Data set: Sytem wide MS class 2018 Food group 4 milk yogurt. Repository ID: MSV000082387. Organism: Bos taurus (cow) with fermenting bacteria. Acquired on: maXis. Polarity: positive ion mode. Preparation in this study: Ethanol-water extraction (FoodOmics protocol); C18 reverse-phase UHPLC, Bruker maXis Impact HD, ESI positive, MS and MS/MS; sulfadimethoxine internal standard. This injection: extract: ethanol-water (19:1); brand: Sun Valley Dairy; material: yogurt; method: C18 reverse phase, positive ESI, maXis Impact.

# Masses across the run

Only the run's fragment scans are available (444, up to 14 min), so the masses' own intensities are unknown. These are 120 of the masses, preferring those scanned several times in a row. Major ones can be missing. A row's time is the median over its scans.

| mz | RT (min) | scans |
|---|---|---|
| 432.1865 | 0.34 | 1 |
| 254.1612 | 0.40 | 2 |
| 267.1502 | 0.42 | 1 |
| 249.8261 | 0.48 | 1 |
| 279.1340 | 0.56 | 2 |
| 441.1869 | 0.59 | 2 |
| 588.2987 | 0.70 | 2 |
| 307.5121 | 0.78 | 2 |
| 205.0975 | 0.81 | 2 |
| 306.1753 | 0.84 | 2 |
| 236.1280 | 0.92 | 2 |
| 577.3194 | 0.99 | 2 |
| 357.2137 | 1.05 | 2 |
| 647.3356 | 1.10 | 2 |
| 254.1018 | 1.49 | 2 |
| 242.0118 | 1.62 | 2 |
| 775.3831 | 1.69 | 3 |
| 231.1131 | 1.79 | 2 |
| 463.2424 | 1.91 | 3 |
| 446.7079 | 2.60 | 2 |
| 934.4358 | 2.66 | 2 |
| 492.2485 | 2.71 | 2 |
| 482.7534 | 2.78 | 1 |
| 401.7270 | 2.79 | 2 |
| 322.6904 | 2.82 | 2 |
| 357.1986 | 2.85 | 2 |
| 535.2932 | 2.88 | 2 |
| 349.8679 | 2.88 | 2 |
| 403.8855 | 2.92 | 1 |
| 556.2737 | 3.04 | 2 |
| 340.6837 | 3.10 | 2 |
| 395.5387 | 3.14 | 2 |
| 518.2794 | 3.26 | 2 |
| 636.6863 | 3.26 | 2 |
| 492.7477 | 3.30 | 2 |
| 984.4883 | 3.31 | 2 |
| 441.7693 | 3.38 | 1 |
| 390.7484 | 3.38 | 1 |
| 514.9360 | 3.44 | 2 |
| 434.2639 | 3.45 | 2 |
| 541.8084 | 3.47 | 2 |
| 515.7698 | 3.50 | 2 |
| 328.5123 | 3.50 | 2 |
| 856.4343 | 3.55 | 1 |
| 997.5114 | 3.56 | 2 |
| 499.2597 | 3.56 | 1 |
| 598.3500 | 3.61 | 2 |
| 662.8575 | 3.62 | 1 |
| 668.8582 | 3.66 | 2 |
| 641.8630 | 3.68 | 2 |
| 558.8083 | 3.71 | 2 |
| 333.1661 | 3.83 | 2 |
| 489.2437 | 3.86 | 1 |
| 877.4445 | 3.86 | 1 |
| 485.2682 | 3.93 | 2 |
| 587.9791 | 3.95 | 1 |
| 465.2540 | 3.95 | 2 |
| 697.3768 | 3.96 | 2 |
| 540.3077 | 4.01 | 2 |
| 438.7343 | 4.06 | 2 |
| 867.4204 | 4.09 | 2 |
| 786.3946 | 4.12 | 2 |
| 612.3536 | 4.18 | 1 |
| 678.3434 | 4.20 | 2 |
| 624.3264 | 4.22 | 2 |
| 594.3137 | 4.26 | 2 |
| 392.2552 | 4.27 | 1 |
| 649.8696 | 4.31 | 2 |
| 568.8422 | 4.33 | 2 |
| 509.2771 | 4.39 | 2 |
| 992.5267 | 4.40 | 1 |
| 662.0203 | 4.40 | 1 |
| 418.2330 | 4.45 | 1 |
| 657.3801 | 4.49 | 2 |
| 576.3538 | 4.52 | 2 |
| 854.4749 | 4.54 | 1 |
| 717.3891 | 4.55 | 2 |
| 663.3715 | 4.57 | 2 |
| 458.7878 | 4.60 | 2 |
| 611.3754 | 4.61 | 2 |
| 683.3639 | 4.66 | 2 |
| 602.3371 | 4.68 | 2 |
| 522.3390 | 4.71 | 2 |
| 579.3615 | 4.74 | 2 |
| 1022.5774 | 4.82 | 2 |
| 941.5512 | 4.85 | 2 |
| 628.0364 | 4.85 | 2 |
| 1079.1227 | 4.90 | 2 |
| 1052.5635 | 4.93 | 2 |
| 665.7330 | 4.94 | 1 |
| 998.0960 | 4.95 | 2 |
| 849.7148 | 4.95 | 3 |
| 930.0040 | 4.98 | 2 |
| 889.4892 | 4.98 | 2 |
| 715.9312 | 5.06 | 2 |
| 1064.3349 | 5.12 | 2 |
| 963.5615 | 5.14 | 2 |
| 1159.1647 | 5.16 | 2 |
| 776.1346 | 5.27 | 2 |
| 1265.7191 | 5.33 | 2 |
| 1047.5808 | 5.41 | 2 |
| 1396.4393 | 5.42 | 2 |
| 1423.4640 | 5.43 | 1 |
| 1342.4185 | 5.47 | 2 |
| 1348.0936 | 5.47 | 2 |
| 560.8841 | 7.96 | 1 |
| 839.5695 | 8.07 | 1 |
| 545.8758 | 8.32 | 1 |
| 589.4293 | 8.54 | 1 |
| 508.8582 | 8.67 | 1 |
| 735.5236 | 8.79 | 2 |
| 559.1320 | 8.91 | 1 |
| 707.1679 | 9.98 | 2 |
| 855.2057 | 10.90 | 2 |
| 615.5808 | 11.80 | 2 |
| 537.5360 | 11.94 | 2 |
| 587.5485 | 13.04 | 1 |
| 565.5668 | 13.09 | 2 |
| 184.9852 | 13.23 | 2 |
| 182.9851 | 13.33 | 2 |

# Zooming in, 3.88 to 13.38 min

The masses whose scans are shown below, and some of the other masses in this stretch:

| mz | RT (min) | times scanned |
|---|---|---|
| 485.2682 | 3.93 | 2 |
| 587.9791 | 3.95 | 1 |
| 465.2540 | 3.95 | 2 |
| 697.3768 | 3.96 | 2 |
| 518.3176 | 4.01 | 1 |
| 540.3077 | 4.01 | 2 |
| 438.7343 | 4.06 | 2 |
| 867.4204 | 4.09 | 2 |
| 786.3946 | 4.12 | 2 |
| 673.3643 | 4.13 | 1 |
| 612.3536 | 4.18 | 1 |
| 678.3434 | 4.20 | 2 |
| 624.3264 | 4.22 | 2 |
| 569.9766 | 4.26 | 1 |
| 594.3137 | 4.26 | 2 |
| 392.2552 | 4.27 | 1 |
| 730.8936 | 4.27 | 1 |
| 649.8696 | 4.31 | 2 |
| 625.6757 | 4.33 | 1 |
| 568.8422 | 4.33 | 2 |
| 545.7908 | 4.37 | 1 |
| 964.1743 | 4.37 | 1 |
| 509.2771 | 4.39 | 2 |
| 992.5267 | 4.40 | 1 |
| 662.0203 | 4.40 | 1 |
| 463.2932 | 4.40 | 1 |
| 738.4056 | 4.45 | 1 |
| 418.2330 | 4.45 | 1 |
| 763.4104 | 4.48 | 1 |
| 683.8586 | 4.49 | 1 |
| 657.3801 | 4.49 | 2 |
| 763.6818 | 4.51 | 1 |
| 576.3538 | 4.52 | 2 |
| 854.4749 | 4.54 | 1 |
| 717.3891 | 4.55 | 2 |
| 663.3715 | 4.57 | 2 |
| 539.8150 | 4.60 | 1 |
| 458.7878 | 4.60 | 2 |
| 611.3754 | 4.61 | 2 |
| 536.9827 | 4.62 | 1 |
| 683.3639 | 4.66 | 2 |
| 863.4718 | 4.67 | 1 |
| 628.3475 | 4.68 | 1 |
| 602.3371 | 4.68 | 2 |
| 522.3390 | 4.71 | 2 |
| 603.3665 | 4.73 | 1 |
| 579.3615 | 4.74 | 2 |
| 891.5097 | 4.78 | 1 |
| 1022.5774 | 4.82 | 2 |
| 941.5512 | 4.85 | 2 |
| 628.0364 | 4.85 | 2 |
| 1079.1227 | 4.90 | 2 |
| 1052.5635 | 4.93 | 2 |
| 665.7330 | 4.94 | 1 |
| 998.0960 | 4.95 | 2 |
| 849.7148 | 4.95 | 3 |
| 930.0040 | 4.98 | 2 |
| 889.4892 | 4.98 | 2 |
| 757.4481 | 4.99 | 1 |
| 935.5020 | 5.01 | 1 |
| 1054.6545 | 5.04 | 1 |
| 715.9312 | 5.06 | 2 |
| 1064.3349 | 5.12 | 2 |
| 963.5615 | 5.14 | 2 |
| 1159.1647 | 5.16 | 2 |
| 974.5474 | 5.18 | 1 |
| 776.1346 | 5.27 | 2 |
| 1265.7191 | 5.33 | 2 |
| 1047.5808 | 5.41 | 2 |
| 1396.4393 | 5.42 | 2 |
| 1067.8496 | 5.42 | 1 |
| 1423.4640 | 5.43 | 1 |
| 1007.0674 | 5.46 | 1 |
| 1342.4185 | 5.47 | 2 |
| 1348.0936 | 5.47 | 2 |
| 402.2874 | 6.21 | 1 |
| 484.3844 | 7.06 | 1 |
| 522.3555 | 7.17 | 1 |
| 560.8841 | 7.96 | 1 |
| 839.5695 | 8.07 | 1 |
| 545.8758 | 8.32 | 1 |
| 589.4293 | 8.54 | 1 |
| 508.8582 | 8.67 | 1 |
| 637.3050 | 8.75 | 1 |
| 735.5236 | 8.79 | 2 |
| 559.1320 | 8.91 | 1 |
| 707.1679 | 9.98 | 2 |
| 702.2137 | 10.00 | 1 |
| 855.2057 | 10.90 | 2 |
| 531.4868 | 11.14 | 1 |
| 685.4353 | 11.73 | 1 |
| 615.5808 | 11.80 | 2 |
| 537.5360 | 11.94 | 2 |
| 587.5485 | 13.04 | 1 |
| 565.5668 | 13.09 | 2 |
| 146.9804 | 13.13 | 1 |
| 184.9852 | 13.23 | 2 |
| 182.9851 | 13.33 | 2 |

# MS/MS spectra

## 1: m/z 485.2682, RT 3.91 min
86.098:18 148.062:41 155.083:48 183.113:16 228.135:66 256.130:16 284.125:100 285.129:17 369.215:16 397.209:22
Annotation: Formula: undetermined. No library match.

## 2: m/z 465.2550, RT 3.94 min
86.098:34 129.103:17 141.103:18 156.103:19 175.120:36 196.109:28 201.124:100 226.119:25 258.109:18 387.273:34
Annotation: Fragments with one fitting formula: 141.103 C7H13N2O+, 129.103 C6H13N2O+. Formula: undetermined. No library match.

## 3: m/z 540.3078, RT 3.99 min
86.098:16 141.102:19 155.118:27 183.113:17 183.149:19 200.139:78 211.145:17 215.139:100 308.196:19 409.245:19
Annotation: Fragments with one fitting formula: 155.118 C8H15N2O+. Formula: undetermined. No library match.

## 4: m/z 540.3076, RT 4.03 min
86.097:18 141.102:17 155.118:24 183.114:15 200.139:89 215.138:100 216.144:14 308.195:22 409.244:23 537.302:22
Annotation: Formula C24H42N7O5P ([M+H]+), rings plus double bonds: 8. No structure assigned.
Peak formulas, by exact mass:
86.097 = C5H12N+
183.114 = C9H15N2O2+

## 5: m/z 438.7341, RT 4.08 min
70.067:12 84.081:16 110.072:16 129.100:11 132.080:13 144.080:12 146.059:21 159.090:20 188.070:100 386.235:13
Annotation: Fragments with one fitting formula: 110.072 C5H8N3+, 84.081 C5H10N+. Formula: undetermined. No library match.

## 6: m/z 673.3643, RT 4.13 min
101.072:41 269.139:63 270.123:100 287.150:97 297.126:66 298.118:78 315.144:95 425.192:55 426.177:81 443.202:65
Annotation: Likely formula C32H48N8O8 ([M+H]+, ion C32H49N8O8+). Confidence 0.90. Class: Polypeptides.
Peak formulas, by exact mass:
101.072 = C4H9N2O+
269.139 = C14H21O5+
287.150 = C14H23O6+
443.202 = C16H27N8O7+
Chance of each structure for C32H48N8O8 [M+H]+:
CC(C)CC(NC(=O)C(NC(=O)C(CCC(N)=O)NC(=O)C(Cc1c[nH]c2ccccc12)NC(=O)C(N)CCC(N)=O)C(C)C)C(=O)O (in silico): 0.12
something else: 0.88

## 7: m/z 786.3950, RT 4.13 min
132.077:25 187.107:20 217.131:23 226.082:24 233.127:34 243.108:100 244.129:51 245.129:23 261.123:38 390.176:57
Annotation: Formula: undetermined. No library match.

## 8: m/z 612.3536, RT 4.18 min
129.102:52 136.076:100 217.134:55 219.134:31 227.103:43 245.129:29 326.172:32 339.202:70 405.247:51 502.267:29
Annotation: Fragments with one fitting formula: 136.076 C8H10NO+. Formula: undetermined. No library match.

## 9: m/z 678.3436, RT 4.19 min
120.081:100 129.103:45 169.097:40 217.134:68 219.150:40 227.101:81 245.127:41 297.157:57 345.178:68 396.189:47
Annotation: Fragments with one fitting formula: 129.103 C6H13N2O+, 120.081 C8H10N+. Formula: undetermined. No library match.

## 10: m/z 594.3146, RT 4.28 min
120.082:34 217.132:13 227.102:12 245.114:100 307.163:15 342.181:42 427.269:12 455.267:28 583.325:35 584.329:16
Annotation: Formula: undetermined. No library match.

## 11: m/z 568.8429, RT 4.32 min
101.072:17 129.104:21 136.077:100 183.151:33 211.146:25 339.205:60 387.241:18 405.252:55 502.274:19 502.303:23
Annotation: Fragments with one fitting formula: 136.077 C8H10NO+. Formula: undetermined. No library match.

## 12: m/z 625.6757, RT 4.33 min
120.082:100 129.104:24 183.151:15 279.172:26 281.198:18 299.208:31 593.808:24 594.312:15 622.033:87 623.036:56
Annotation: Fragments with one fitting formula: 120.082 C8H10N+. Formula: undetermined. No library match.

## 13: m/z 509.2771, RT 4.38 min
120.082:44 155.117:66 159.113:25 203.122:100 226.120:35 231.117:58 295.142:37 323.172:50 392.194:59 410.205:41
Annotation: Formula: undetermined. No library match.

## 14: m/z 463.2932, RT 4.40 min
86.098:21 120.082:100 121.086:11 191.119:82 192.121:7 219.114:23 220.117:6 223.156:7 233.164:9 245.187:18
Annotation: Likely formula C24H38N4O5 ([M+H]+, ion C24H39N4O5+). Confidence 1.00. Class: Polypeptides.
Peak formulas, by exact mass:
120.082 = C8H10N+
191.119 = C11H15N2O+
219.114 = C12H15N2O2+
245.187 = C12H25N2O3+
Chance of each structure for C24H38N4O5 [M+H]+:
CC(C)CC(NC(=O)C(CC(C)C)NC(=O)C(Cc1ccccc1)NC(=O)C(C)N)C(=O)O (in silico): 0.09
CCC(C)C(NC(=O)C(CC(C)C)NC(=O)C(Cc1ccccc1)NC(=O)C(C)N)C(=O)O (in silico): 0.03
something else: 0.88

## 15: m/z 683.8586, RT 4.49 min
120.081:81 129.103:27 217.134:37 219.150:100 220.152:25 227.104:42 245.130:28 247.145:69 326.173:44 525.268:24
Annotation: Fragments with one fitting formula: 129.103 C6H13N2O+, 120.081 C8H10N+. Formula: undetermined. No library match.

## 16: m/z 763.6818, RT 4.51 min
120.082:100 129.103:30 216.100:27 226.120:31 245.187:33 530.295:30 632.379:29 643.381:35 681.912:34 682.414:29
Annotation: Fragments with one fitting formula: 129.103 C6H13N2O+, 120.082 C8H10N+. Formula: undetermined. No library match.

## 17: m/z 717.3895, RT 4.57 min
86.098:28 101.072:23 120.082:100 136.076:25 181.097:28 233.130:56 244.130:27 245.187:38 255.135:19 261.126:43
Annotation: Fragments with one fitting formula: 136.076 C8H10NO+. Formula: undetermined. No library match.

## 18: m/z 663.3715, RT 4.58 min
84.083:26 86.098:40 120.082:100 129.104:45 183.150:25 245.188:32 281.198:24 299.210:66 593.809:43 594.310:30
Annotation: Fragments with one fitting formula: 120.082 C8H10N+. Formula: undetermined. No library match.

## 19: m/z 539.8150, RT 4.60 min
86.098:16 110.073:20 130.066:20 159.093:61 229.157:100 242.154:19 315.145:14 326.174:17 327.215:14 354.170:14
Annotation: Fragments with one fitting formula: 130.066 C9H8N+. Formula: undetermined. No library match.

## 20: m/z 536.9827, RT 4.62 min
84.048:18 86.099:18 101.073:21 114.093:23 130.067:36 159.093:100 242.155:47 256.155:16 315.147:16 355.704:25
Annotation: Formula: undetermined. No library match.

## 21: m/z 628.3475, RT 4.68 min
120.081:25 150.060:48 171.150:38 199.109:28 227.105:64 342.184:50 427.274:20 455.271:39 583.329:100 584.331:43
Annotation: Mass differences fit CH3NO to 583.329. Fragments with one fitting formula: 120.081 C8H10N+. Formula: undetermined. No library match.

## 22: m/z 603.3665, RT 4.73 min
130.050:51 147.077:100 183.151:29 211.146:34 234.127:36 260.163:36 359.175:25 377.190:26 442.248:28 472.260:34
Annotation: Fragments with one fitting formula: 147.077 C5H11N2O3+, 130.050 C5H8NO3+. Formula: undetermined. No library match.

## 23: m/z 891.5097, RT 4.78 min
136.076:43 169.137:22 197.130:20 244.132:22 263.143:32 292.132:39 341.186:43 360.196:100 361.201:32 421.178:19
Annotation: Formula: undetermined. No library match.

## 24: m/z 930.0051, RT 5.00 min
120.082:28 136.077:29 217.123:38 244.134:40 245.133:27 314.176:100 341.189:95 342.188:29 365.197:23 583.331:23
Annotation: Fragments with one fitting formula: 120.082 C8H10N+. Formula: undetermined. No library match.

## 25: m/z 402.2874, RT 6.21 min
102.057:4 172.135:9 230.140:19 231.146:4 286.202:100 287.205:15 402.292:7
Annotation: [M+H]+ of C21H39NO6; best candidate, uncertain: butyl 3-[bis(3-butoxy-3-oxopropyl)amino]propanoate, CCCCOC(=O)CCN(CCC(=O)OCCCC)CCC(=O)OCCCC. Confidence 0.54.
Peak formulas, by exact mass:
172.135 = C9H18NO2+
230.140 = C11H20NO4+
286.202 = C15H28NO4+
Chance of each structure for C21H39NO6 [M+H]+:
butyl 3-[bis(3-butoxy-3-oxopropyl)amino]propanoate, CCCCOC(=O)CCN(CCC(=O)OCCCC)CCC(=O)OCCCC: 0.54
CC(C)COC(=O)CCN(CCC(=O)OCC(C)C)CCC(=O)OCC(C)C: 0.09
something else: 0.37

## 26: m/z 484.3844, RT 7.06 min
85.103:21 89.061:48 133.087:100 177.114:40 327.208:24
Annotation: Tentatively OCCOCCOCCOCCCCCCCCCCCCOCCOCCOCCO or a related isomer (C24H50O8, [M+NH4]+). Confidence 0.51. Class: Organooxygen compounds.
Peak formulas, by exact mass:
89.061 = C4H9O2+
133.087 = C6H13O3+

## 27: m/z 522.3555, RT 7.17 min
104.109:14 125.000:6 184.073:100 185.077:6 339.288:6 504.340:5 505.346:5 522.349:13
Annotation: The ion is C26H53NO7P+. Confidence 0.95. Class: Glycerophospholipids. This scan alone may not settle the call.
Peak formulas, by exact mass:
125.000 = C2H6O4P+
184.073 = C5H15NO4P+

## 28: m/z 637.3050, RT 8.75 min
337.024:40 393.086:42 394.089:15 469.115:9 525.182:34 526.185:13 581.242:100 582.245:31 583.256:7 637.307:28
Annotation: Tentative composition C33H51O8P2+. Confidence 0.58.
Peak formulas, by exact mass:
337.024 = C11H15O8P2+
393.086 = C15H23O8P2+
525.182 = C25H35O8P2+
581.242 = C29H43O8P2+ (loss of C4H8)
637.307 = precursor
Chance of each structure for C33H50O8P2 [M+H]+:
CC(C)(C)c1ccc(OP2(=O)OCC3(CO2)COP(=O)(Oc2ccc(C(C)(C)C)cc2C(C)(C)C)OC3)c(C(C)(C)C)c1: 0.47
something else: 0.53

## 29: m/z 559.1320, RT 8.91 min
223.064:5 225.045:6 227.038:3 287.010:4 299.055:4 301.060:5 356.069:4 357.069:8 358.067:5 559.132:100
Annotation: Likely siloxane background ion. This scan alone may not settle the call. Confidence 0.93.

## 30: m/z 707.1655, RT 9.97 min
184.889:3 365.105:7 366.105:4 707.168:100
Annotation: Likely siloxane background ion. This scan alone may not settle the call. Confidence 0.93.

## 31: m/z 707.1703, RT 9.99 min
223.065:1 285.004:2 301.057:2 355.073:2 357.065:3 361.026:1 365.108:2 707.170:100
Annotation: Likely siloxane background ion. This scan alone may not settle the call. Confidence 0.93.

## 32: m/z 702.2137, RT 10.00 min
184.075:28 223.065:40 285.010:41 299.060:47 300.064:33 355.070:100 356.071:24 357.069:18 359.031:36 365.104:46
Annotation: Likely siloxane background ion. Confidence 0.95.

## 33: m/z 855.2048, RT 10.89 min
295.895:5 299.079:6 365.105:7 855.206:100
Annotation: Likely siloxane background ion. This scan alone may not settle the call. Confidence 0.93.

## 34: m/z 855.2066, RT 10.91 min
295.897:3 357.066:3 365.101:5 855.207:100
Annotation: Likely siloxane background ion. This scan alone may not settle the call. Confidence 0.93.

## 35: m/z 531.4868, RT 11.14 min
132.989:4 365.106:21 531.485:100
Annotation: The ion is C32H64N2NaO2+. Another ion of the same compound would help confirm this.

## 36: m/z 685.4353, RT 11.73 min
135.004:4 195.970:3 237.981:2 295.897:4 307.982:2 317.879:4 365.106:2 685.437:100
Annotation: The ion is C42H63NaO4P+. Another ion of the same compound would help confirm this.

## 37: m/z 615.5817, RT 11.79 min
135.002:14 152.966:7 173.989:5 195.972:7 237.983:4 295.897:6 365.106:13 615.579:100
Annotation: Likely inorganic or metal-containing ion. This scan alone may not settle the call. Confidence 0.78.

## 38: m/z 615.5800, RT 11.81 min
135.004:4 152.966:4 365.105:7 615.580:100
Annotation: Likely inorganic or metal-containing ion. This scan alone may not settle the call. Confidence 0.78.

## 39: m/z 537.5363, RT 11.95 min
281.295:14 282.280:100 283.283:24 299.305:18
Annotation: Tentatively N-[2-(hexadecanoylamino)ethyl]hexadecanamide, CCCCCCCCCCCCCCCC(=O)NCCNC(=O)CCCCCCCCCCCCCCC or a related isomer (C34H68N2O2, [M+H]+). Confidence 0.68. Class: Fatty Acyls.
Peak formulas, by exact mass:
281.295 = C18H37N2+
282.280 = C18H36NO+
299.305 = C18H39N2O+

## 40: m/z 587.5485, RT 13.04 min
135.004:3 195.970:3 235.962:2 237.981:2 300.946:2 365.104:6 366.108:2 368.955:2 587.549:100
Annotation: Likely inorganic or metal-containing ion. This scan alone may not settle the call. Confidence 0.78.

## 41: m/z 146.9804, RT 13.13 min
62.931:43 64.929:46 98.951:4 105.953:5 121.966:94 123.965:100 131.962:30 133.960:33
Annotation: Likely inorganic or metal-containing ion. Confidence 0.80.

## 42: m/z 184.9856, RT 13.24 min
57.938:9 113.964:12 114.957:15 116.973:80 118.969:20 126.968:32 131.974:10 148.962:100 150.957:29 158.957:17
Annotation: Likely inorganic or metal-containing ion. Confidence 0.80.

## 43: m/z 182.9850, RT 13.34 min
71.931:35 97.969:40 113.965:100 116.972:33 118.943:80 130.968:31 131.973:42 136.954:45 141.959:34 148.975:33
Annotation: Likely inorganic or metal-containing ion. Confidence 0.80.

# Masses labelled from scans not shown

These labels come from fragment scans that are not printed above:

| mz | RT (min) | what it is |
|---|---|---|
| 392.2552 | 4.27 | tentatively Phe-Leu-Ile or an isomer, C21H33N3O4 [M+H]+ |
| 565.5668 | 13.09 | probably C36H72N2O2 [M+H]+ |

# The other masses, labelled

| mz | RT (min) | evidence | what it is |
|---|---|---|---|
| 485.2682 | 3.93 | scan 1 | unassigned |
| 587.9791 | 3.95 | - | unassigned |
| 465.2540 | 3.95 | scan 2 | unassigned |
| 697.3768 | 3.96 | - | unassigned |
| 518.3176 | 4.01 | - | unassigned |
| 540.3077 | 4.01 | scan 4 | probably C24H42N7O5P [M+H]+ |
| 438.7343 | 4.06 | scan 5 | unassigned |
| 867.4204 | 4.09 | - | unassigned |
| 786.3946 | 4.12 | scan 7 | unassigned |
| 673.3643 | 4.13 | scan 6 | probably C32H48N8O8 [M+H]+ |
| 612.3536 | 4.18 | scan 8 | unassigned |
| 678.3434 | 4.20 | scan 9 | unassigned |
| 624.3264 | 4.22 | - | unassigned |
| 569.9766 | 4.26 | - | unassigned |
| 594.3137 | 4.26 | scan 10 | unassigned |
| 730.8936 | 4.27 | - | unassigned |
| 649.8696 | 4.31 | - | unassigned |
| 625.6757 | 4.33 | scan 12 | unassigned |
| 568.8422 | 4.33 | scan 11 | unassigned |
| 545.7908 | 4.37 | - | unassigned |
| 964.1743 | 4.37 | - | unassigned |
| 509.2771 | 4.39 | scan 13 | unassigned |
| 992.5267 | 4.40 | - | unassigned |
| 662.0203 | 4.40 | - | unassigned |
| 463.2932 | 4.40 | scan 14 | probably C24H38N4O5 [M+H]+ |
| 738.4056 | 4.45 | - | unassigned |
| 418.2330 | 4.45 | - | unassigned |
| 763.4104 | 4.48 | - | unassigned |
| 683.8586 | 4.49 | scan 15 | unassigned |
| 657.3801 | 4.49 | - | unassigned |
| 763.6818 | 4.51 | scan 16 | unassigned |
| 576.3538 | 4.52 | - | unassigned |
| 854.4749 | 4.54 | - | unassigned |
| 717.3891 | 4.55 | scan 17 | unassigned |
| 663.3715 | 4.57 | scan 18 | unassigned |
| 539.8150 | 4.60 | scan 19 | unassigned |
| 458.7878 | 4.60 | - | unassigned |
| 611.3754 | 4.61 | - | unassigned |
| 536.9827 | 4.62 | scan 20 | unassigned |
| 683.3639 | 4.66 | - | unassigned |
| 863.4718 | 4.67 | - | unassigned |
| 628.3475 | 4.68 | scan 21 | unassigned |
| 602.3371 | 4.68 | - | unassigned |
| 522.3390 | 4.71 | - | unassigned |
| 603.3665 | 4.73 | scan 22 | unassigned |
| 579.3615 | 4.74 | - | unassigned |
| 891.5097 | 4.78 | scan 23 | unassigned |
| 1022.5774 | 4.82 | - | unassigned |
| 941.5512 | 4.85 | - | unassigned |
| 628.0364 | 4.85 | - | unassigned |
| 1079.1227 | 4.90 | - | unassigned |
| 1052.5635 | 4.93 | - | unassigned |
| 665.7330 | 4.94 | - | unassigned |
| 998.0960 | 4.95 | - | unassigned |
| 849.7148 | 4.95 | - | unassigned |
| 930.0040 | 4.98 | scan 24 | unassigned |
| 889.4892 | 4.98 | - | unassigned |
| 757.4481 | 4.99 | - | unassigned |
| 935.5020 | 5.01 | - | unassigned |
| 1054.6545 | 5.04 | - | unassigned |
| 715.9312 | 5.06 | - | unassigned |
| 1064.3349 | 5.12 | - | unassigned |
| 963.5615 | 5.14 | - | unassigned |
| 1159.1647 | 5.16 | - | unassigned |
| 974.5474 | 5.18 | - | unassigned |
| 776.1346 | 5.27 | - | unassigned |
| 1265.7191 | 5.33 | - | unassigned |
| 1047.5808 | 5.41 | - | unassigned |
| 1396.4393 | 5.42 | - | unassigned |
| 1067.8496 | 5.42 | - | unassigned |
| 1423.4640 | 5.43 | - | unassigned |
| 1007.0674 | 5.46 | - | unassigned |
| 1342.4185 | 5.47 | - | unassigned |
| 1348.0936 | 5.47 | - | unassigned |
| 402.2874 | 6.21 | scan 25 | tentatively butyl 3-[bis(3-butoxy-3-oxopropyl)amino]propanoate, C21H39NO6 [M+H]+, usually a lab contaminant |
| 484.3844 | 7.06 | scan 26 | tentatively OCCOCCOCCOCCCCCCCCCCCCOCCOCCOCCO or an isomer, C24H50O8 [M+NH4]+, usually a lab contaminant |
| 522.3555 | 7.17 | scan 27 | probably C26H53NO7P+ |
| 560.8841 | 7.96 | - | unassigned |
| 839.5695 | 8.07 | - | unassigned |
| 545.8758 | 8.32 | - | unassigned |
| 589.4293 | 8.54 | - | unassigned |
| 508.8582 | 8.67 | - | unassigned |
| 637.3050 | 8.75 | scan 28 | tentatively C33H51O8P2+ |
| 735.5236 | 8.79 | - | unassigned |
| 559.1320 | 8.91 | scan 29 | probably a siloxane background ion |
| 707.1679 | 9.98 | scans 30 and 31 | probably a siloxane background ion |
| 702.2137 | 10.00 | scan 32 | probably a siloxane background ion |
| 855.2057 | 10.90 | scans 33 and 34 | probably a siloxane background ion |
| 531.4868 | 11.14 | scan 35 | probably C32H64N2NaO2+ |
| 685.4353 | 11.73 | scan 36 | probably C42H63NaO4P+ |
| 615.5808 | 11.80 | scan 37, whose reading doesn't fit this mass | unassigned |
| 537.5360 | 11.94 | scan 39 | tentatively N-[2-(hexadecanoylamino)ethyl]hexadecanamide or an isomer, C34H68N2O2 [M+H]+, usually a lab contaminant |
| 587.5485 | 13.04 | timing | probably [M+Na]+ of the molecule that gives 565.5668 (C36H72N2O2) |
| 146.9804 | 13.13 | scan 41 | probably an inorganic or metal-containing ion |
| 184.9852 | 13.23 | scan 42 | probably an inorganic or metal-containing ion |
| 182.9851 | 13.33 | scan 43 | probably an inorganic or metal-containing ion |

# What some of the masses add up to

- At 13.09 min, 2 masses probably come from one molecule, C36H72N2O2: 565.5668 [M+H]+ and 587.5485 [M+Na]+.